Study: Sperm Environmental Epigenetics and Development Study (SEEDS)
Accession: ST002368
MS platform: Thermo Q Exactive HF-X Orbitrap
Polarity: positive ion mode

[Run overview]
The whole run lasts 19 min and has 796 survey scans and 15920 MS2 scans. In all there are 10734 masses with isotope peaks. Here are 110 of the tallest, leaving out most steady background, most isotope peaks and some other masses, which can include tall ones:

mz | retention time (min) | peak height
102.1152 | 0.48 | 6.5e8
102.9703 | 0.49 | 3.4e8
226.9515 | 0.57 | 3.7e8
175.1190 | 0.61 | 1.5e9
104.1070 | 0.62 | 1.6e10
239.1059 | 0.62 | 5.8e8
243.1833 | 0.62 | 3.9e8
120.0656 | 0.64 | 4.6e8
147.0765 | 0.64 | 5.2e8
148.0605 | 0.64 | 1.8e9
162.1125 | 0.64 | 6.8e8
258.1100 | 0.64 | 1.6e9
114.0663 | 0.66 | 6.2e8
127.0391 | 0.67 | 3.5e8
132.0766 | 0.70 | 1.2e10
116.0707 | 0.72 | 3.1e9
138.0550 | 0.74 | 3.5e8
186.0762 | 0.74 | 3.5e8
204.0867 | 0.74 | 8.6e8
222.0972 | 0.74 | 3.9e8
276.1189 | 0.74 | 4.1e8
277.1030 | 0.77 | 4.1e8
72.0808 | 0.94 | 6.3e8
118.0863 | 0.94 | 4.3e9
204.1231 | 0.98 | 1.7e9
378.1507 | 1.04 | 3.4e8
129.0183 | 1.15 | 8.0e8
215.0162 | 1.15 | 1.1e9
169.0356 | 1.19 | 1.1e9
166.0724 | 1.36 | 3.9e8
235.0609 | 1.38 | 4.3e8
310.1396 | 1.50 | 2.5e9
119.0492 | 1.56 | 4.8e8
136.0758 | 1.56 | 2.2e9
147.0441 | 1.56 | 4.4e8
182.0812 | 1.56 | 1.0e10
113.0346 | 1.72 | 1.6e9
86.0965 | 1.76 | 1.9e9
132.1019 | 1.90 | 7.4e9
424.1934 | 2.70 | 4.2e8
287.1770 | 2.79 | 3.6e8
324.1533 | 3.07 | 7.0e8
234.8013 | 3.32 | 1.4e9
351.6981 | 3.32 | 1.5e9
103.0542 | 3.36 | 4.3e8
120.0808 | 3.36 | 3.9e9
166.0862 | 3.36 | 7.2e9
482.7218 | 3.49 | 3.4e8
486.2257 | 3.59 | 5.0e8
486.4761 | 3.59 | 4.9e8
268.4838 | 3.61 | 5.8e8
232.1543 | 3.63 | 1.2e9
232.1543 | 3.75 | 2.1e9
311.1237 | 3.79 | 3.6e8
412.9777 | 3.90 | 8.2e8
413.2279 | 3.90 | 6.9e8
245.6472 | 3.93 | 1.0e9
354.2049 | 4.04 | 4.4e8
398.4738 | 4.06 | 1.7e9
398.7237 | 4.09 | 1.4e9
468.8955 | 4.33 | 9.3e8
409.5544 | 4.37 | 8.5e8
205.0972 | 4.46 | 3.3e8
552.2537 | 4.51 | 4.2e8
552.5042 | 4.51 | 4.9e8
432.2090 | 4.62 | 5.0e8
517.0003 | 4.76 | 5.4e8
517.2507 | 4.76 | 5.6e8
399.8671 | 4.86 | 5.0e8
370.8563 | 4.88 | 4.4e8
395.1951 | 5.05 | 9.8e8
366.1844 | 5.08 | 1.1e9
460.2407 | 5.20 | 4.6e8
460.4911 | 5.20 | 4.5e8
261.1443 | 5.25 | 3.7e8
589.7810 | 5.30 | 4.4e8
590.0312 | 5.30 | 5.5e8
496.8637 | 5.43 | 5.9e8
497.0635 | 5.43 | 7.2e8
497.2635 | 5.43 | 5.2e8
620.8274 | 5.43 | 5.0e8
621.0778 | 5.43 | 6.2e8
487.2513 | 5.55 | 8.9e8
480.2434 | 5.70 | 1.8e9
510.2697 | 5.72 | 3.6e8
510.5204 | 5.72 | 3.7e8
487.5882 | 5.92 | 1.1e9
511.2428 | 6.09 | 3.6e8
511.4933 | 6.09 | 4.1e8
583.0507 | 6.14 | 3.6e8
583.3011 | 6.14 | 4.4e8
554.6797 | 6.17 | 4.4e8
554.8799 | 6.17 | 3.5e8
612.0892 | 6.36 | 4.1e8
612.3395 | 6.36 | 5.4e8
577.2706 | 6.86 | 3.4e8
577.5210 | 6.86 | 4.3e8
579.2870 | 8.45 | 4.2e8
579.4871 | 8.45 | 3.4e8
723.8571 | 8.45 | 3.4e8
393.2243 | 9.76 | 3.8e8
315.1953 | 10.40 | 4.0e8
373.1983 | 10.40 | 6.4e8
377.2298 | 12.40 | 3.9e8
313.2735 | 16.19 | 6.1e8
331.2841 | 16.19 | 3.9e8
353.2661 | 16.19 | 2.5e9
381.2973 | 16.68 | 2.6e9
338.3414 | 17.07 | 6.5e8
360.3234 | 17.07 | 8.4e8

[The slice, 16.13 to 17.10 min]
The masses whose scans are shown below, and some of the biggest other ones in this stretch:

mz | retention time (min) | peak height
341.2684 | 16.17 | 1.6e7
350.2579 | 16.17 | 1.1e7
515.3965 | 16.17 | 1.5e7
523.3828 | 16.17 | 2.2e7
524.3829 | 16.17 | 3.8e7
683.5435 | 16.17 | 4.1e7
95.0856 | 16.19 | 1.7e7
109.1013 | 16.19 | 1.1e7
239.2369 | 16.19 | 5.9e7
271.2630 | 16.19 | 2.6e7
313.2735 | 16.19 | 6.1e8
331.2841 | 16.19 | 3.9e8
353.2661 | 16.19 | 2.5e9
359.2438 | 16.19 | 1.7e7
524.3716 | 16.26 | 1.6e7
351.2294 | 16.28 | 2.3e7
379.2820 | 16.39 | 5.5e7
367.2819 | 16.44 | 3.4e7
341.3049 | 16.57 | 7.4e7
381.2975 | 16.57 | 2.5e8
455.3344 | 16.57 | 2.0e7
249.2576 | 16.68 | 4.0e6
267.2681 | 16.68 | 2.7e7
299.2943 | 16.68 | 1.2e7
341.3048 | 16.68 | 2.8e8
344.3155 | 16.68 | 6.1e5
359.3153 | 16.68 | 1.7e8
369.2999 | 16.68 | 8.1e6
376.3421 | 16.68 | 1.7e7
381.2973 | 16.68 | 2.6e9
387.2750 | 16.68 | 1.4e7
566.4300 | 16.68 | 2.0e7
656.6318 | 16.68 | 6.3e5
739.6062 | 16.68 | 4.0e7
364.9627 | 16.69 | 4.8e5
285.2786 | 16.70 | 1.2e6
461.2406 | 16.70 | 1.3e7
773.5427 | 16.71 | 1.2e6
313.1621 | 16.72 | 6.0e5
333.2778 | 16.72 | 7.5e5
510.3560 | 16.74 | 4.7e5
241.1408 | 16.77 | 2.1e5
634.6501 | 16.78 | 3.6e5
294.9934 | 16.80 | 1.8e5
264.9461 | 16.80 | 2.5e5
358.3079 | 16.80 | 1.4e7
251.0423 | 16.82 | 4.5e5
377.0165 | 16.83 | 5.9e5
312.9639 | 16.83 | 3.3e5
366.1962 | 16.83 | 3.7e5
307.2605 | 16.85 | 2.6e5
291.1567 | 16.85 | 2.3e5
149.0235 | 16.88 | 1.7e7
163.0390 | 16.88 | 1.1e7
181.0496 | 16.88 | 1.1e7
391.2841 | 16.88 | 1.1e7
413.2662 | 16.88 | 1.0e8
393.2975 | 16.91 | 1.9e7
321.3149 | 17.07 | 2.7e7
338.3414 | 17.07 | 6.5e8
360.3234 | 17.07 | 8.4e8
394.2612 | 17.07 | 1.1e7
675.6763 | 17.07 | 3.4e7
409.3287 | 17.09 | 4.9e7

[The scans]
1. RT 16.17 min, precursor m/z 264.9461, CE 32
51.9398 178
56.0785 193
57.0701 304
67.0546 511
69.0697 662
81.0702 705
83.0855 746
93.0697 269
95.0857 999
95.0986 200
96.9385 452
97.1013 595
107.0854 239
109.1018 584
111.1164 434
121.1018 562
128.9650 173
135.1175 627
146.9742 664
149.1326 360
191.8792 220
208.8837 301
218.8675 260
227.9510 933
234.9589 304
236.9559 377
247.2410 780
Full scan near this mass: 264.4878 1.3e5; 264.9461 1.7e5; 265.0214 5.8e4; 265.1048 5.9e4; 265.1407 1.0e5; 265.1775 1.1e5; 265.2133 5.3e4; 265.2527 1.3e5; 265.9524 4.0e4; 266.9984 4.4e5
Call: Losses from the precursor: C4H8 to 208.8837. By mass alone: 57.0701 C4H9+. The spectrum may be mixed.

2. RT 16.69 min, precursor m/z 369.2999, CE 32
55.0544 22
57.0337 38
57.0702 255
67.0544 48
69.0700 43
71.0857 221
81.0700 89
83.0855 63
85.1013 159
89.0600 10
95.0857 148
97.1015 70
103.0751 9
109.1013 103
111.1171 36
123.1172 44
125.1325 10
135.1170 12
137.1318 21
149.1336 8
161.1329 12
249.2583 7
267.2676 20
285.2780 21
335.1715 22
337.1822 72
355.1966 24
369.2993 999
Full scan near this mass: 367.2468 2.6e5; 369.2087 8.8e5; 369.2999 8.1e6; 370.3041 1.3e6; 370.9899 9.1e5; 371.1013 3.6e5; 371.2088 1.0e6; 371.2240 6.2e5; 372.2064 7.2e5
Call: Ion formula C22H41O4+; adduct and structure open. Estimated probability 0.97.
Peak assignments: 369.2993 precursor; 267.2676 C18H35O+; 161.1329 C12H17+; 137.1318 C10H17+; 135.1170 C10H15+; 123.1172 C9H15+; 111.1171 C8H15+; 109.1013 C8H13+; 97.1015 C7H13+; 95.0857 C7H11+; 85.1013 C6H13+; 83.0855 C6H11+; 81.0700 C6H9+; 71.0857 C5H11+; 69.0700 C5H9+; 67.0544 C5H7+; 57.0702 C4H9+; 57.0337 C3H5O+; 55.0544 C4H7+

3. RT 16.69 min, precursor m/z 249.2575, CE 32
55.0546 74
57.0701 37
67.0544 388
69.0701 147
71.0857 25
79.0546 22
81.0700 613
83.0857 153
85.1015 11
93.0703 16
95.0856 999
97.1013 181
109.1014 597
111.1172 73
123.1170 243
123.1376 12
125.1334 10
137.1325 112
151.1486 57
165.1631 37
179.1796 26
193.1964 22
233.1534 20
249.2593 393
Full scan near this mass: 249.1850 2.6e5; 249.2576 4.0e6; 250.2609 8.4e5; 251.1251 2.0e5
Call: Ion formula C18H33+; adduct and structure open. Estimated probability 1.00.
Peak assignments: 249.2593 precursor; 151.1486 C11H19+ (loss of C7H14); 137.1325 C10H17+; 123.1170 C9H15+; 111.1172 C8H15+; 109.1014 C8H13+; 97.1013 C7H13+; 95.0856 C7H11+; 83.0857 C6H11+; 81.0700 C6H9+; 69.0701 C5H9+; 67.0544 C5H7+; 55.0546 C4H7+

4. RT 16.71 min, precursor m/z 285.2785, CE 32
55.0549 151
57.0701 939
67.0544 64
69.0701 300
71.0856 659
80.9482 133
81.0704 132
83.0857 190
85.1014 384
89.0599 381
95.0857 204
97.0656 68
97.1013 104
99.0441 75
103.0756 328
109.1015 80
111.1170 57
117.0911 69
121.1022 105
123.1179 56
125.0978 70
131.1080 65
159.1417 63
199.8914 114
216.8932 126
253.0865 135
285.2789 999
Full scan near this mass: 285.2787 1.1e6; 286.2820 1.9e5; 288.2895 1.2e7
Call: [M+H]+ of C18H36O2; a weak lead is stearic acid, CCCCCCCCCCCCCCCCCC(=O)O or something close to it. Estimated probability 0.51. Class: Fatty Acyls.
Peak assignments: 285.2789 precursor; 123.1179 C9H15+; 121.1022 C9H13+; 117.0911 C6H13O2+; 111.1170 C8H15+; 109.1015 C8H13+; 103.0756 C5H11O2+; 97.1013 C7H13+; 97.0656 C6H9O+; 95.0857 C7H11+; 85.1014 C6H13+; 83.0857 C6H11+; 81.0704 C6H9+; 71.0856 C5H11+; 69.0701 C5H9+; 67.0544 C5H7+; 57.0701 C4H9+; 55.0549 C4H7+

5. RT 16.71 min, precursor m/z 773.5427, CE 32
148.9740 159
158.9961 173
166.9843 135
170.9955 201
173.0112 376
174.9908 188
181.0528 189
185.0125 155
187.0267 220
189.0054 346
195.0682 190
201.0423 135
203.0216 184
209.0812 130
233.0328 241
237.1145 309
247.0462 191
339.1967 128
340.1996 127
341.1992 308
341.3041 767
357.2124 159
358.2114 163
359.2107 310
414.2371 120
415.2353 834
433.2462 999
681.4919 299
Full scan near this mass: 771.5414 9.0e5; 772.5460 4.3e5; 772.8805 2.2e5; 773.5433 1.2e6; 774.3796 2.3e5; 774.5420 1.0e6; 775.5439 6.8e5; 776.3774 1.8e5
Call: Unassigned.

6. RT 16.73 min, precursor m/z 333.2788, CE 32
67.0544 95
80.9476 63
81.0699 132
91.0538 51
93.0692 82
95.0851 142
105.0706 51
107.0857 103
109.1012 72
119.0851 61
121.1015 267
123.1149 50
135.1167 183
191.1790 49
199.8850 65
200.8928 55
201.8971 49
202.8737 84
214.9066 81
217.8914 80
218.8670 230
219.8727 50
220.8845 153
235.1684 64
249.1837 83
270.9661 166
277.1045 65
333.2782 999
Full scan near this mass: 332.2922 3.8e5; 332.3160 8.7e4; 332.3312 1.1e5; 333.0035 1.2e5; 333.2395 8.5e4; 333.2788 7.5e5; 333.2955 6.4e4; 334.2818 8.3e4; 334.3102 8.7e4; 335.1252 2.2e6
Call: Ion C22H37O2+, likely [M+H]+ of C22H36O2; structure open.

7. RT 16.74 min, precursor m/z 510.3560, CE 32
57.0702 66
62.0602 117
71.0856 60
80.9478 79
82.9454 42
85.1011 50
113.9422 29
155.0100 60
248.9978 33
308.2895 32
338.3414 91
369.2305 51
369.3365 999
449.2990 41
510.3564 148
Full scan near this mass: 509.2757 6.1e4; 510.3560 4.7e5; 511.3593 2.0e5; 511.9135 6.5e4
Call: LPE 20:0, C25H52NO7P, [M+H]+; lysophosphatidylethanolamine by its class-specific fragments.
Peak assignments: 510.3564 precursor; 369.3365 C23H45O3+; 338.3414 C22H44NO+; 155.0100 C3H8O5P+; 85.1011 C6H13+; 71.0856 C5H11+; 62.0602 C2H8NO+; 57.0702 C4H9+

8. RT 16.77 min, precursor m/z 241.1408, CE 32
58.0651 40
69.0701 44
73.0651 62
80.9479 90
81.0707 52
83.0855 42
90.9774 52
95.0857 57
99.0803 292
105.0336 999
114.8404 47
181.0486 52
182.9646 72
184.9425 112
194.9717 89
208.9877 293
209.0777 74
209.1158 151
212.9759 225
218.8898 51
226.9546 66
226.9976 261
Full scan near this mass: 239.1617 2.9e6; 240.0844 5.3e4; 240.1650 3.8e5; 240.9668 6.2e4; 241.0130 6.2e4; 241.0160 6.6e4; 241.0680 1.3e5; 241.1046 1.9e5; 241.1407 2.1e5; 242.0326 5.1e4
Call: By mass alone: 99.0803 C6H11O+, 73.0651 C4H9O+. The spectrum may be mixed.

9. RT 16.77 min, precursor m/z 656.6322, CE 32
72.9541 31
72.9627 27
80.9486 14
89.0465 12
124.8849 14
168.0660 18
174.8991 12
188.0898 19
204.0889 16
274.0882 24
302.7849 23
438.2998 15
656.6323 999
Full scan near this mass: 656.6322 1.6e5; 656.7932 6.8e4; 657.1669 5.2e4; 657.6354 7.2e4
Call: Ion formula C42H83NNaO2+; adduct and structure open. Another ion of the same compound would help confirm this.

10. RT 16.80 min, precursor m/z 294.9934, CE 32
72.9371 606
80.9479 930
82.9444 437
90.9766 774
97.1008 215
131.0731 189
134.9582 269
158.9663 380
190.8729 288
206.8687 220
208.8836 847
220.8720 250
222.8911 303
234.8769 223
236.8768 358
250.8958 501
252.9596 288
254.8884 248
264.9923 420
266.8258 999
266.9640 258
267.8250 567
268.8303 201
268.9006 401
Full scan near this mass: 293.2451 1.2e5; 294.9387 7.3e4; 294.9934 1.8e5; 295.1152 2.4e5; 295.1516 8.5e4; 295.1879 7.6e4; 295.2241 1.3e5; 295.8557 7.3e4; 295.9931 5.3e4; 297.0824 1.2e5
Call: Likely inorganic or metal-containing ion. Estimated probability 0.80. The spectrum may be mixed.

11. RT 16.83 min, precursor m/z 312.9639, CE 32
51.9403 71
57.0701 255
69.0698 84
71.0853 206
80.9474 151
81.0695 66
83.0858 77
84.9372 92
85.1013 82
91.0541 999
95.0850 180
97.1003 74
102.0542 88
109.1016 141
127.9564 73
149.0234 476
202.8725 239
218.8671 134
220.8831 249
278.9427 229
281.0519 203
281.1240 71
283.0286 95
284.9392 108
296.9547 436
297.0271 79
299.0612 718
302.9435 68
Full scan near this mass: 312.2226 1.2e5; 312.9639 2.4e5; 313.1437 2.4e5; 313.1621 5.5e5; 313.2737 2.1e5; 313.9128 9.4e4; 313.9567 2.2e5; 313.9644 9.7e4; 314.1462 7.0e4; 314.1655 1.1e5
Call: By mass alone: 109.1016 C8H13+, 91.0541 C7H7+, 85.1013 C6H13+, 83.0858 C6H11+, 81.0695 C6H9+, 71.0853 C5H11+, 69.0698 C5H9+, 57.0701 C4H9+. Commonly read as 91.0541 (benzyl or tropylium), though other structures fit. The spectrum may be mixed.

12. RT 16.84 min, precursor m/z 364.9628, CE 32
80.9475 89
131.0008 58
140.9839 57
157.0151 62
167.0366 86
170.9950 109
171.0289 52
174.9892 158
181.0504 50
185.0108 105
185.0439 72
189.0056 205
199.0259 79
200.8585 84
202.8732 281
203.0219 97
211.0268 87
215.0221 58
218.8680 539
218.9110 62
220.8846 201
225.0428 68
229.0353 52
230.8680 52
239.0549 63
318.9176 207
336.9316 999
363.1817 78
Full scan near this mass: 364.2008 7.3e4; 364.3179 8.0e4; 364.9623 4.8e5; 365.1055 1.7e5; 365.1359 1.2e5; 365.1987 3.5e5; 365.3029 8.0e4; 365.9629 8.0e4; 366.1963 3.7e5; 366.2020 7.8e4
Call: Likely inorganic or metal-containing ion. A better scan would help confirm this. Estimated probability 0.78. The spectrum may be mixed.

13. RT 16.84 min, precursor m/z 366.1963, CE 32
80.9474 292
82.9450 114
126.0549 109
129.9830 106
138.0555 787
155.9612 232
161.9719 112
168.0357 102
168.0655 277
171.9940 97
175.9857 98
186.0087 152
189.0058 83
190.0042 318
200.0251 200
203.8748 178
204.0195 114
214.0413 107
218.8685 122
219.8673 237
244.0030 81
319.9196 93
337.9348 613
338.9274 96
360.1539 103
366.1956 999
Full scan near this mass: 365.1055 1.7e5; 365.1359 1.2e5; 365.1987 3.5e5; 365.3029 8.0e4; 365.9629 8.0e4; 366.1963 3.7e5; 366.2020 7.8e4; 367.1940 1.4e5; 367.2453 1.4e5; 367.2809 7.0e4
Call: By mass alone: 138.0555 C7H8NO2+, 126.0549 C6H8NO2+.

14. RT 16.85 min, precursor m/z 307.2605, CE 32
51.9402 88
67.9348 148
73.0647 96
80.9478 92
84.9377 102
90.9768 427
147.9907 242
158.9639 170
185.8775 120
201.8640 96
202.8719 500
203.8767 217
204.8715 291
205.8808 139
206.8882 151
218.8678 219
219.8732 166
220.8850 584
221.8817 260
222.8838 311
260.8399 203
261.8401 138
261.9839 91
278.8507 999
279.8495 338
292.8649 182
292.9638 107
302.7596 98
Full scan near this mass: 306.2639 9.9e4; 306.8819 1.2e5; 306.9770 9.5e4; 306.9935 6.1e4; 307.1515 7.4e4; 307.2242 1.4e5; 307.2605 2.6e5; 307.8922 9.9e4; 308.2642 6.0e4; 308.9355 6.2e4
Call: Ion formula C18H36NaO2+; adduct and structure open. Another ion of the same compound would help confirm this. Much of the strong signal is not assigned to this ion. The spectrum may be mixed.

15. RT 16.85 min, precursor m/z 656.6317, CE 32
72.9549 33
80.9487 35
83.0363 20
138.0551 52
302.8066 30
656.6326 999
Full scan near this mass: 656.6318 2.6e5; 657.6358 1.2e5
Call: Ion formula C42H83NNaO2+; adduct and structure open. Another ion of the same compound would help confirm this.

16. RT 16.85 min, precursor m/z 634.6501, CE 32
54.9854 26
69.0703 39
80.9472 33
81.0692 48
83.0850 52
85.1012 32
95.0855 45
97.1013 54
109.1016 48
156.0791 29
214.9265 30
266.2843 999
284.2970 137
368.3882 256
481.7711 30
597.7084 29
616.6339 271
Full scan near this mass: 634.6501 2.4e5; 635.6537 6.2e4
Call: Ion formula C42H84NO2+; adduct and structure open. Estimated probability 1.00.
Peak assignments: 368.3882 C24H50NO+; 266.2843 C18H36N+; 109.1016 C8H13+; 97.1013 C7H13+; 95.0855 C7H11+; 83.0850 C6H11+; 81.0692 C6H9+

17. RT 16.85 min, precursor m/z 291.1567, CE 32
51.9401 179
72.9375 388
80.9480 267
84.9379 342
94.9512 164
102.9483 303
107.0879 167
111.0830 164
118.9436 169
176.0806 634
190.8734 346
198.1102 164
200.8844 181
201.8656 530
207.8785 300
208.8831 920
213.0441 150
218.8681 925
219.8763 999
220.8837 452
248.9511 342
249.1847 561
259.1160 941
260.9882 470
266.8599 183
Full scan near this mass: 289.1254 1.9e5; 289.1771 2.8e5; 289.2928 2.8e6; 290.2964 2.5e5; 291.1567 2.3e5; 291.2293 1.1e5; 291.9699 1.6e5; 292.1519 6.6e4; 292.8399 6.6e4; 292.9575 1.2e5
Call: Likely inorganic or metal-containing ion. Estimated probability 0.80.

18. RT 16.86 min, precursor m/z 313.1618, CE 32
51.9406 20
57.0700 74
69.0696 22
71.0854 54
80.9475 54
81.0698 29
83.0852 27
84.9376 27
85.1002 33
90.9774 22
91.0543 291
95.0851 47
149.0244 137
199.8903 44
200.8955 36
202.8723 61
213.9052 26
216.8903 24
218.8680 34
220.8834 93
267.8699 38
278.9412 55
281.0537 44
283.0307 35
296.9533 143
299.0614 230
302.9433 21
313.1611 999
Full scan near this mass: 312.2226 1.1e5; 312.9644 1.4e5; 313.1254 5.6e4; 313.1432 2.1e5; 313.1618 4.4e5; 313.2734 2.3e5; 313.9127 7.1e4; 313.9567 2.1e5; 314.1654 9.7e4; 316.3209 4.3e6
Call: By mass alone: 95.0851 C7H11+, 91.0543 C7H7+, 83.0852 C6H11+, 81.0698 C6H9+, 71.0854 C5H11+, 69.0696 C5H9+, 57.0700 C4H9+. Commonly read as 91.0543 (benzyl or tropylium), though other structures fit. The spectrum may be mixed.

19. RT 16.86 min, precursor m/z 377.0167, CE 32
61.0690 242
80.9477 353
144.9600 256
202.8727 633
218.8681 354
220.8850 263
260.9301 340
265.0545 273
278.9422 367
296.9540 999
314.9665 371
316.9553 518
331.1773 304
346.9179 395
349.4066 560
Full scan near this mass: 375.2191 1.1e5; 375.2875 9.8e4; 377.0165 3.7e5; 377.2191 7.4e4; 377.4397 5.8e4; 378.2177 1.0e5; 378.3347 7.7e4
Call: Likely inorganic or metal-containing ion. Estimated probability 0.80.

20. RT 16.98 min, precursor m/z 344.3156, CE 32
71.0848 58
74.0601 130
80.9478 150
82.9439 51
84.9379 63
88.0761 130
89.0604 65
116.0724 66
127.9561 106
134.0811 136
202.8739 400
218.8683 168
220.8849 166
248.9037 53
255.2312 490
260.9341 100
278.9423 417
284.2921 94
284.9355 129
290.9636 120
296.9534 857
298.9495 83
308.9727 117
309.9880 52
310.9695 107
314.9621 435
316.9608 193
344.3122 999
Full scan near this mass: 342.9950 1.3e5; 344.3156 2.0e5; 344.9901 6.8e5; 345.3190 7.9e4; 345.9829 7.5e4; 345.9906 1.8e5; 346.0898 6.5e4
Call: By mass alone: 134.0811 C5H12NO3+, 88.0761 C4H10NO+, 74.0601 C3H8NO+. The spectrum may be mixed.

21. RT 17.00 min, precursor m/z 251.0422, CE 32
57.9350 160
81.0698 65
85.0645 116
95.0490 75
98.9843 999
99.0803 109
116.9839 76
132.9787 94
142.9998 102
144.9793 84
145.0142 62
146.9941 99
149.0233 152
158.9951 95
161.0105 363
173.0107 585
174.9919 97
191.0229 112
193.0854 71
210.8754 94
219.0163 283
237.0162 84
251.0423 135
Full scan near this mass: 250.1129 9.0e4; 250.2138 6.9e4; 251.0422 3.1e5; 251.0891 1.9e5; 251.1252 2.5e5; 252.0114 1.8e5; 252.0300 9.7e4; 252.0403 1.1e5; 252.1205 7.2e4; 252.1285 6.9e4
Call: By mass alone: 99.0803 C6H11O+, 95.0490 C6H7O+, 85.0645 C5H9O+. The spectrum may be mixed.

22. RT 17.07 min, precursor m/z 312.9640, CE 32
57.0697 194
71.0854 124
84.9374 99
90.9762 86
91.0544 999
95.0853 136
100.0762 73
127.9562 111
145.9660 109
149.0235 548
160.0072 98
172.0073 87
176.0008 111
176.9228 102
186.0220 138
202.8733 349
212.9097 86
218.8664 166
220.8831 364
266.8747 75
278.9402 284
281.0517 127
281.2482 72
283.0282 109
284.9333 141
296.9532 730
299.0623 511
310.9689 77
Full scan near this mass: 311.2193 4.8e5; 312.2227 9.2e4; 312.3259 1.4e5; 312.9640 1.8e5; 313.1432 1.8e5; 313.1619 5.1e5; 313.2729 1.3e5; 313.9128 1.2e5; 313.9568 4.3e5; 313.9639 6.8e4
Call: By mass alone: 100.0762 C5H10NO+, 95.0853 C7H11+, 91.0544 C7H7+, 71.0854 C5H11+, 57.0697 C4H9+. Commonly read as 91.0544 (benzyl or tropylium), though other structures fit. The spectrum may be mixed.

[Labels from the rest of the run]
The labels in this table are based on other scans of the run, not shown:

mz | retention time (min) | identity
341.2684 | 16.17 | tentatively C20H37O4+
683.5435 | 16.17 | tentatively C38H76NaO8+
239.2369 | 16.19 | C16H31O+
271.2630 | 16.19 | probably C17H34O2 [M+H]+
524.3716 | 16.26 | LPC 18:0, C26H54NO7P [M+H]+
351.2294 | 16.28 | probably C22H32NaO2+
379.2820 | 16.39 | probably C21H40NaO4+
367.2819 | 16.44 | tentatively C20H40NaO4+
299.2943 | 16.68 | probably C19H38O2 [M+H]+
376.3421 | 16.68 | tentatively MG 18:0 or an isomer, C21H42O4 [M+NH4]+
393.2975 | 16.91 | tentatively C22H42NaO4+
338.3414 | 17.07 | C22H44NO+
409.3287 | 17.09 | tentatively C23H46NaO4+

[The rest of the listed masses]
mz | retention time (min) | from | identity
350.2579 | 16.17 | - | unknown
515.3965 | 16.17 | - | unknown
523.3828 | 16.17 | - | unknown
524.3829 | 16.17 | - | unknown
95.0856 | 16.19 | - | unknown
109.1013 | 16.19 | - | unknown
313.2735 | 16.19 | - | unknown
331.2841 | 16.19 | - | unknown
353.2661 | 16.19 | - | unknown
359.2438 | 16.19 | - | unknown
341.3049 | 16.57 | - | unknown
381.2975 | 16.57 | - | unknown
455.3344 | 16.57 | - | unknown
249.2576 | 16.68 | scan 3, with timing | probably [M+H-2H2O]+ of the molecule that gives 285.2786 (tentatively stearic acid or an isomer)
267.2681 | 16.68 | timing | probably [M+H-H2O]+ of the molecule that gives 285.2786 (tentatively stearic acid or an isomer)
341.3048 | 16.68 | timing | probably [M+H-H2O]+ of the molecule that gives 376.3421 (tentatively MG 18:0 or an isomer)
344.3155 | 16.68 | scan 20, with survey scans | probably an isotope peak of 341.3048
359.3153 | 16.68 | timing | probably [M+H]+ of the molecule that gives 376.3421 (tentatively MG 18:0 or an isomer)
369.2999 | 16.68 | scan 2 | C22H41O4+
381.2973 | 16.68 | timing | probably [M+Na]+ of the molecule that gives 376.3421 (tentatively MG 18:0 or an isomer)
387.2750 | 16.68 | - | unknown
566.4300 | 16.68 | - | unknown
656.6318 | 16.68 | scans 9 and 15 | probably C42H83NNaO2+
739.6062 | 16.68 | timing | probably [2M+Na]+ of the molecule that gives 376.3421 (tentatively MG 18:0 or an isomer)
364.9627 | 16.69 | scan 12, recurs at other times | probably an inorganic or metal-containing ion (perhaps background, or a peak's tail)
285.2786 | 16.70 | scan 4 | tentatively stearic acid or an isomer, C18H36O2 [M+H]+
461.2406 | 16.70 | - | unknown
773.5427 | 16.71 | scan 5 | unknown
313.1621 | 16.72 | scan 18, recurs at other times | unknown (perhaps background, or a peak's tail)
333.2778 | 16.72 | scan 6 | probably C22H36O2 [M+H]+
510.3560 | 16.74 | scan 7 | LPE 20:0, C25H52NO7P [M+H]+
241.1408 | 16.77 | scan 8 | unknown
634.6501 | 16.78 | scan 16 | C42H84NO2+
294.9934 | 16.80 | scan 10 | probably an inorganic or metal-containing ion
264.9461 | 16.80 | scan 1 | unknown
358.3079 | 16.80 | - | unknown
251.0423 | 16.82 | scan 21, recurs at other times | unknown (perhaps background, or a peak's tail)
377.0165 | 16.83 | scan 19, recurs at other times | probably an inorganic or metal-containing ion (perhaps background, or a peak's tail)
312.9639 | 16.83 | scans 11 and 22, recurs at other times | unknown (perhaps background, or a peak's tail)
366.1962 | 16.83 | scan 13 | unknown
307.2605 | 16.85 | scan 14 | probably C18H36NaO2+ (the spectrum may be mixed)
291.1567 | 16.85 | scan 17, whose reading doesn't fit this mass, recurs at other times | unknown (perhaps background, or a peak's tail)
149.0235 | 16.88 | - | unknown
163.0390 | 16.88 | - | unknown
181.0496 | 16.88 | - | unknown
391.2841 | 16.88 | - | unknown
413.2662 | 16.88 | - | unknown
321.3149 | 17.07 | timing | probably [M+H-NH3]+ of the molecule that gives 338.3414 (C22H43NO)
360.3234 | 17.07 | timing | probably [M+Na]+ of the molecule that gives 338.3414 (C22H43NO)
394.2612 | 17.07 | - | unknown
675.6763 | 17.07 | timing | probably [2M+H]+ of the molecule that gives 338.3414 (C22H43NO)

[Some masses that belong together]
- At 16.68 min, 5 masses probably come from one molecule, tentatively MG 18:0 or an isomer (C21H42O4): 376.3421 [M+NH4]+, 359.3153 [M+H]+, 381.2973 [M+Na]+, 341.3048 [M+H-H2O]+ and 739.6062 [2M+Na]+.
- At 16.70 min, 3 masses probably come from one molecule, tentatively stearic acid or an isomer (C18H36O2): 285.2786 [M+H]+, 267.2681 [M+H-H2O]+ and 249.2576 [M+H-2H2O]+.
- At 17.07 min, 4 masses probably come from one molecule, C22H43NO: 338.3414 [M+H]+, 360.3234 [M+Na]+, 675.6763 [2M+H]+ and 321.3149 [M+H-NH3]+.